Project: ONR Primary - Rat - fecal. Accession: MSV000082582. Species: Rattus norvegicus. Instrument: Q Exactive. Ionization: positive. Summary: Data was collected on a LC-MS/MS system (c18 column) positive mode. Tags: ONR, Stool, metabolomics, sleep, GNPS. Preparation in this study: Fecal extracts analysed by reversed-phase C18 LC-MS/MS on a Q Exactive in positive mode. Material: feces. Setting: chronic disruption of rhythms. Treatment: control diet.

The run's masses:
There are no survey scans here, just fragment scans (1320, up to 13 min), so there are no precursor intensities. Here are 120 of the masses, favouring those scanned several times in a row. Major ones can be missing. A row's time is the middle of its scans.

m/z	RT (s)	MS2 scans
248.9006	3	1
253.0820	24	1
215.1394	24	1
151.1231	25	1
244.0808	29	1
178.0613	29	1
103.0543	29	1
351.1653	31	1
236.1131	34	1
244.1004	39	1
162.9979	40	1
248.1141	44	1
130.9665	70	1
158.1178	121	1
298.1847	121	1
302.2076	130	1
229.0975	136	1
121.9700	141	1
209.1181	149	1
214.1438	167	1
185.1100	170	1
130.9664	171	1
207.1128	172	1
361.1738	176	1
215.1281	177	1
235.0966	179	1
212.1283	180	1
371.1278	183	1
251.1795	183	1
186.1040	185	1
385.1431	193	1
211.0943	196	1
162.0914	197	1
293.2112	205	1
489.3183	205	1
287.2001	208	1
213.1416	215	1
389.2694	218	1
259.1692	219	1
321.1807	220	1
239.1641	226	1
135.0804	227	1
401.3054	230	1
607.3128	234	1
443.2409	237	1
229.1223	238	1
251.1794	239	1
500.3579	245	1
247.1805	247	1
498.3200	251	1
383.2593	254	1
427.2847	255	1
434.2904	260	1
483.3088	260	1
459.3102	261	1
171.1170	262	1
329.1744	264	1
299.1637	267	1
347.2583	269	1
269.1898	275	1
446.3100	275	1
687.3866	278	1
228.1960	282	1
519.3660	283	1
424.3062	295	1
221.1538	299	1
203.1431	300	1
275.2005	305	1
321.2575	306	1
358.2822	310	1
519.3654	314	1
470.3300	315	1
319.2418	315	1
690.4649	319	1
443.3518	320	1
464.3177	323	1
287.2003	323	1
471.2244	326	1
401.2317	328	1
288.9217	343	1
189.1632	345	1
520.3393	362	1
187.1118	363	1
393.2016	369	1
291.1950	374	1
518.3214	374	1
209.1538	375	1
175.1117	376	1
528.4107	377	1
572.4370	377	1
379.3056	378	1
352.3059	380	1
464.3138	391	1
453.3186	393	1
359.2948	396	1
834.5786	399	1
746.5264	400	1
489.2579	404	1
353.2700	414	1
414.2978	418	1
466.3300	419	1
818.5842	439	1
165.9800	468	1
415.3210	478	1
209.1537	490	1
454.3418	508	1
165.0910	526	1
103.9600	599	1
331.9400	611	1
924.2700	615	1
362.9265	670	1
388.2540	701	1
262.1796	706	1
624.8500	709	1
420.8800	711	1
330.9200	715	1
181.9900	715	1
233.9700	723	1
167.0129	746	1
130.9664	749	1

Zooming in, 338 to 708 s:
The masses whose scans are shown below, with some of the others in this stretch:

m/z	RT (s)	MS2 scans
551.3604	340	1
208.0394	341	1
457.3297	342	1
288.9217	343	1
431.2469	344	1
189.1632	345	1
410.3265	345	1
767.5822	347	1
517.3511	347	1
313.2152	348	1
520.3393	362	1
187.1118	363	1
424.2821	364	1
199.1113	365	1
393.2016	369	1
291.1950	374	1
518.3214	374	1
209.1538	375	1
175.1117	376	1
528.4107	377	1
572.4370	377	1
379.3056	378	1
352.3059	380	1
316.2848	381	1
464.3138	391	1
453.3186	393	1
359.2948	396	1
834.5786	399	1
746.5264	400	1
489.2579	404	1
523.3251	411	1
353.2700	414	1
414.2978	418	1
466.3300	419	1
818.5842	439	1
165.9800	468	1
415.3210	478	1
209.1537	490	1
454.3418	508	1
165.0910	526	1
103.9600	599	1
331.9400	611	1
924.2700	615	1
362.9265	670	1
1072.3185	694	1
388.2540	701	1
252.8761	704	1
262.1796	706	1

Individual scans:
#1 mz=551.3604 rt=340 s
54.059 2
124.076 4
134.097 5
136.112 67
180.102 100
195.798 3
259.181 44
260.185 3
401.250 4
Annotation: Small ions: 136.112 C9H14N+, 134.097 C9H12N+.

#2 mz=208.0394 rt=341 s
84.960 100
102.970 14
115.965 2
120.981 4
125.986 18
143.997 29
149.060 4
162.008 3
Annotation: Probably not a sample metabolite as such: calcium adduct ion, CaC7H10N3O2+. (p = 0.80)

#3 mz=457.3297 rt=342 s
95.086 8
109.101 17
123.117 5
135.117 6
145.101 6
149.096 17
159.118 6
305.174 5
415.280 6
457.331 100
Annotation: Best ion formula, uncertain: C29H45O4+. A better scan would help confirm this. (p = 0.77).
Assigned peaks:
m/z 457.331 precursor
m/z 159.118 C12H15+
m/z 149.096 C10H13O+
m/z 145.101 C11H13+
m/z 135.117 C10H15+
m/z 123.117 C9H15+
m/z 109.101 C8H13+
m/z 95.086 C7H11+

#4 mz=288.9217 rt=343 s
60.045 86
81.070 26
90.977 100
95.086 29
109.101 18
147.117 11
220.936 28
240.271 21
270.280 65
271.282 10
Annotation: Reads as inorganic or metal-containing ion. A better scan would help confirm this. (p = 0.78)

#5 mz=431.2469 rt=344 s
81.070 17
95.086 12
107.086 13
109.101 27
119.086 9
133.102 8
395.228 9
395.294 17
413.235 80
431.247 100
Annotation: Ranked ion formulas (unconfirmed): C25H36ClN2O2+ 0.21. Small ions: 133.102 C10H13+, 119.086 C9H11+, 109.101 C8H13+, 107.086 C8H11+, 95.086 C7H11+, 81.070 C6H9+.

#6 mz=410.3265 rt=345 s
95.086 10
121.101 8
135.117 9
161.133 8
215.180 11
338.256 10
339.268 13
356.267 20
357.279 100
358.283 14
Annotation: [M+NH4]+ of C24H40O4; probably Deoxycholic acid, CC(CCC(=O)O)C1CCC2C3CCC4CC(O)CCC4(C)C3CC(O)C12C or a near isomer. (p = 0.84). Class: Steroids and steroid derivatives.
Structure candidates for C24H40O4 [M+NH4]+, most likely first:
Deoxycholic acid, CC(CCC(=O)O)C1CCC2C3CCC4CC(O)CCC4(C)C3CC(O)C12C, p=0.35
Hyodeoxycholic acid, CC(CCC(=O)O)C1CCC2C3CC(O)C4CC(O)CCC4(C)C3CCC12C, p=0.08
ChenoDeoxyCholic acid, CC(CCC(=O)O)C1CCC2C3C(O)CC4CC(O)CCC4(C)C3CCC12C, p=0.08
CC(CCC(=O)O)C1CCC2C3CCC4CC(O)CCC4(C)C3C(O)CC12C, p=0.04
11beta,12beta-Dihydroxy-5beta-cholan-24-oic Acid, CC(CCC(=O)O)C1CCC2C3CCC4CCCCC4(C)C3C(O)C(O)C12C, p=0.04
other, p=0.41
Assigned peaks:
m/z 357.279 C24H37O2+ (2 H2O + NH3 lost)
m/z 339.268 C24H35O+
m/z 215.180 C16H23+
m/z 161.133 C12H17+
m/z 135.117 C10H15+
m/z 121.101 C9H13+
m/z 95.086 C7H11+

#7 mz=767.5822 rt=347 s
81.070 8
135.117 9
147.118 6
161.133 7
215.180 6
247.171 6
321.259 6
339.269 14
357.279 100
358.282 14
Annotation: Tentatively CC(CCC(=O)OC1CCC2(C)C(CCC3C2CC(O)C2(C)C(C(C)CCC(=O)O)CCC32)C1)C1CCC2C3CCC4CC(O)CCC4(C)C3CC(O)C12C or a related isomer (C48H78O7, [M+H]+). (p = 0.51).
Assigned peaks:
m/z 357.279 C24H37O2+
m/z 339.269 C24H35O+
m/z 321.259 C24H33+
m/z 247.171 C16H23O2+
m/z 215.180 C16H23+
m/z 161.133 C12H17+
m/z 147.118 C11H15+
m/z 135.117 C10H15+
m/z 81.070 C6H9+

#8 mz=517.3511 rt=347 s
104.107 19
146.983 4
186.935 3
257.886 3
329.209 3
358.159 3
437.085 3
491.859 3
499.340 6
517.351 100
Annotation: Best ion formula, uncertain: C29H50NaO6+. A better scan would help confirm this.

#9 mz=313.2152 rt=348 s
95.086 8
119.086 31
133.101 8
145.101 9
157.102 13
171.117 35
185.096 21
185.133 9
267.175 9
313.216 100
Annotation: Best ion formula, uncertain: C21H29O2+. (p = 0.81).
Assigned peaks:
m/z 313.216 precursor
m/z 267.175 C19H23O+ (C2H6O lost)
m/z 185.133 C14H17+
m/z 185.096 C13H13O+
m/z 171.117 C13H15+
m/z 157.102 C12H13+
m/z 145.101 C11H13+
m/z 133.101 C10H13+
m/z 119.086 C9H11+
m/z 95.086 C7H11+

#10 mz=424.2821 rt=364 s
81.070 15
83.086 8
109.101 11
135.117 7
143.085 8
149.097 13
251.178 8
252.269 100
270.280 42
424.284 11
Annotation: C20H43NO6P+; most likely C20H42NO6P as [M+H]+. No structure assigned. (p = 0.82). Class: Glycerophospholipids.
Assigned peaks:
m/z 424.284 precursor
m/z 270.280 C17H36NO+
m/z 252.269 C17H34N+
m/z 251.178 C12H28O3P+
m/z 149.097 C10H13O+
m/z 143.085 C11H11+
m/z 135.117 C10H15+
m/z 109.101 C8H13+
m/z 83.086 C6H11+
m/z 81.070 C6H9+

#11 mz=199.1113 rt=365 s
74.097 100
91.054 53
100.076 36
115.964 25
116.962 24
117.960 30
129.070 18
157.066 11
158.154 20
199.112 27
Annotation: The ion is C14H15O+. Some main peaks are unassigned, so the spectrum may be mixed.

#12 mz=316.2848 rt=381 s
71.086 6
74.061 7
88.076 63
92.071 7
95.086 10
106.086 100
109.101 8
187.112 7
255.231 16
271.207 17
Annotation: [M+H]+ of C18H37NO3; probably N,N-bis(2-hydroxyethyl)tetradecanamide, CCCCCCCCCCCCCC(=O)N(CCO)CCO or a near isomer. (p = 0.70).
Assigned peaks:
m/z 255.231 C16H31O2+ (C2H7NO lost)
m/z 109.101 C8H13+
m/z 106.086 C4H12NO2+
m/z 95.086 C7H11+
m/z 92.071 C3H10NO2+
m/z 88.076 C4H10NO+
m/z 74.061 C3H8NO+
m/z 71.086 C5H11+

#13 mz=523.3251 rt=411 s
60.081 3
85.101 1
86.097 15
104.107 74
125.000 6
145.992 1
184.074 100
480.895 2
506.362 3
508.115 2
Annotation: Small ions: 104.107 C5H14NO+, 86.097 C5H12N+. Possible markers: 104.107 (choline).

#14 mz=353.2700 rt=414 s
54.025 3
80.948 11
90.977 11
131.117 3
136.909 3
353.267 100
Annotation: Best ion formula, uncertain: C21H37O4+. A better scan would help confirm this.

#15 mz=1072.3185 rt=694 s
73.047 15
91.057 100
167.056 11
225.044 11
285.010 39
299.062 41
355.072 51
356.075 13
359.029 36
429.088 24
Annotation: Reads as siloxane background ion. (p = 0.95)

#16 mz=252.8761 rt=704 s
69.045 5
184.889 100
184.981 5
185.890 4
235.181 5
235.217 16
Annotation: Reads as inorganic or metal-containing ion. (p = 0.80)

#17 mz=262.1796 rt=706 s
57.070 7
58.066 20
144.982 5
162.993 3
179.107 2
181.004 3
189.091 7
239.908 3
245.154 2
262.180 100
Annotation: The ion is C16H24NO2+. A better scan would help confirm this. (p = 0.92).
Structure candidates for C16H25NO3 [M+H-H2O]+, most likely first:
Axomadol, COc1cccc(C2(O)CC(O)CCC2CN(C)C)c1, p=0.25
other, p=0.75
Assigned peaks:
m/z 262.180 precursor
m/z 245.154 C16H21O2+ (NH3 lost)
m/z 189.091 C12H13O2+ (C4H11N lost)
m/z 179.107 C11H15O2+ (C5H9N lost)
m/z 58.066 C3H8N+
m/z 57.070 C4H9+

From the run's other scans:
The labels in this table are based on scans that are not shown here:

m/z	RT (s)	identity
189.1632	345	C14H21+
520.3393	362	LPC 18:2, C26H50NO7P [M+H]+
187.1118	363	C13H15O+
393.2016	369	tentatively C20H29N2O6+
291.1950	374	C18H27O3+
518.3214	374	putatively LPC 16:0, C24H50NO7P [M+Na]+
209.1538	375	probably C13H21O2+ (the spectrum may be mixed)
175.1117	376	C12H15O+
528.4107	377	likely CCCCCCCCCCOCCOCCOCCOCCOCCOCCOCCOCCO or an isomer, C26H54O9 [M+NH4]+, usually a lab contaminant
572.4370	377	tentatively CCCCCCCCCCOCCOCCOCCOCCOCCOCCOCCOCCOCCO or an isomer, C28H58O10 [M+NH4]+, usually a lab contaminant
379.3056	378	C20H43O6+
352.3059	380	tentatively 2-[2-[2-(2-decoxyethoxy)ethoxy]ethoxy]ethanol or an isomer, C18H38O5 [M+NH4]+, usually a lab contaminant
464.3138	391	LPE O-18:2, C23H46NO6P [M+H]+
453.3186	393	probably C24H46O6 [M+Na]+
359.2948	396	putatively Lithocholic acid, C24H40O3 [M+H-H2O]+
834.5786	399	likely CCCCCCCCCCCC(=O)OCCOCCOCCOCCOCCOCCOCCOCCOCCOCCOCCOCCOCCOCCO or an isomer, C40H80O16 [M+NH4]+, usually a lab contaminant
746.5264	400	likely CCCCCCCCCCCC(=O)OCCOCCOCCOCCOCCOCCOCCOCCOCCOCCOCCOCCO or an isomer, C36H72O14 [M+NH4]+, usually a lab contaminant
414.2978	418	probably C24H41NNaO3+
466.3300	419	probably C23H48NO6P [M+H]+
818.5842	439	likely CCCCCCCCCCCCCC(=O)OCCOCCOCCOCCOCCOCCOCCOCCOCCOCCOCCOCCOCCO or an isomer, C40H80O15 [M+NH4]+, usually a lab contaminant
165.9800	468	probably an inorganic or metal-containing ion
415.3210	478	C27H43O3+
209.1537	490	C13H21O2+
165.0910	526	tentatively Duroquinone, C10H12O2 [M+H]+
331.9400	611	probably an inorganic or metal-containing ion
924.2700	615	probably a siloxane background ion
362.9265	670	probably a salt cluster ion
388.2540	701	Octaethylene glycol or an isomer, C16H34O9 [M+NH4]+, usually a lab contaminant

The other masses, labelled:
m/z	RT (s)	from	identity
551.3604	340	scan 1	unknown
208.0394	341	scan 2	probably a calcium adduct ion
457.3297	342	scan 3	tentatively C29H45O4+
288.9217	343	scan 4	probably an inorganic or metal-containing ion
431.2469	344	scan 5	unknown
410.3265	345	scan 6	likely Deoxycholic acid or an isomer, C24H40O4 [M+NH4]+
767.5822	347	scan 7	tentatively CC(CCC(=O)OC1CCC2(C)C(CCC3C2CC(O)C2(C)C(C(C)CCC(=O)O)CCC32)C1)C1CCC2C3CCC4CC(O)CCC4(C)C3CC(O)C12C or an isomer, C48H78O7 [M+H]+
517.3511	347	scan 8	tentatively C29H50NaO6+
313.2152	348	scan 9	tentatively C21H29O2+
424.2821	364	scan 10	probably C20H42NO6P [M+H]+
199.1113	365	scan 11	probably C14H15O+ (the spectrum may be mixed)
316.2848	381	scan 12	likely N,N-bis(2-hydroxyethyl)tetradecanamide or an isomer, C18H37NO3 [M+H]+, usually a lab contaminant
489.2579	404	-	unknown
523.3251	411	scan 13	unknown
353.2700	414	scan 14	tentatively C21H37O4+
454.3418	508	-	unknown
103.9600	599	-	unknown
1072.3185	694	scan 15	probably a siloxane background ion
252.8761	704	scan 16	probably an inorganic or metal-containing ion
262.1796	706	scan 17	probably C16H24NO2+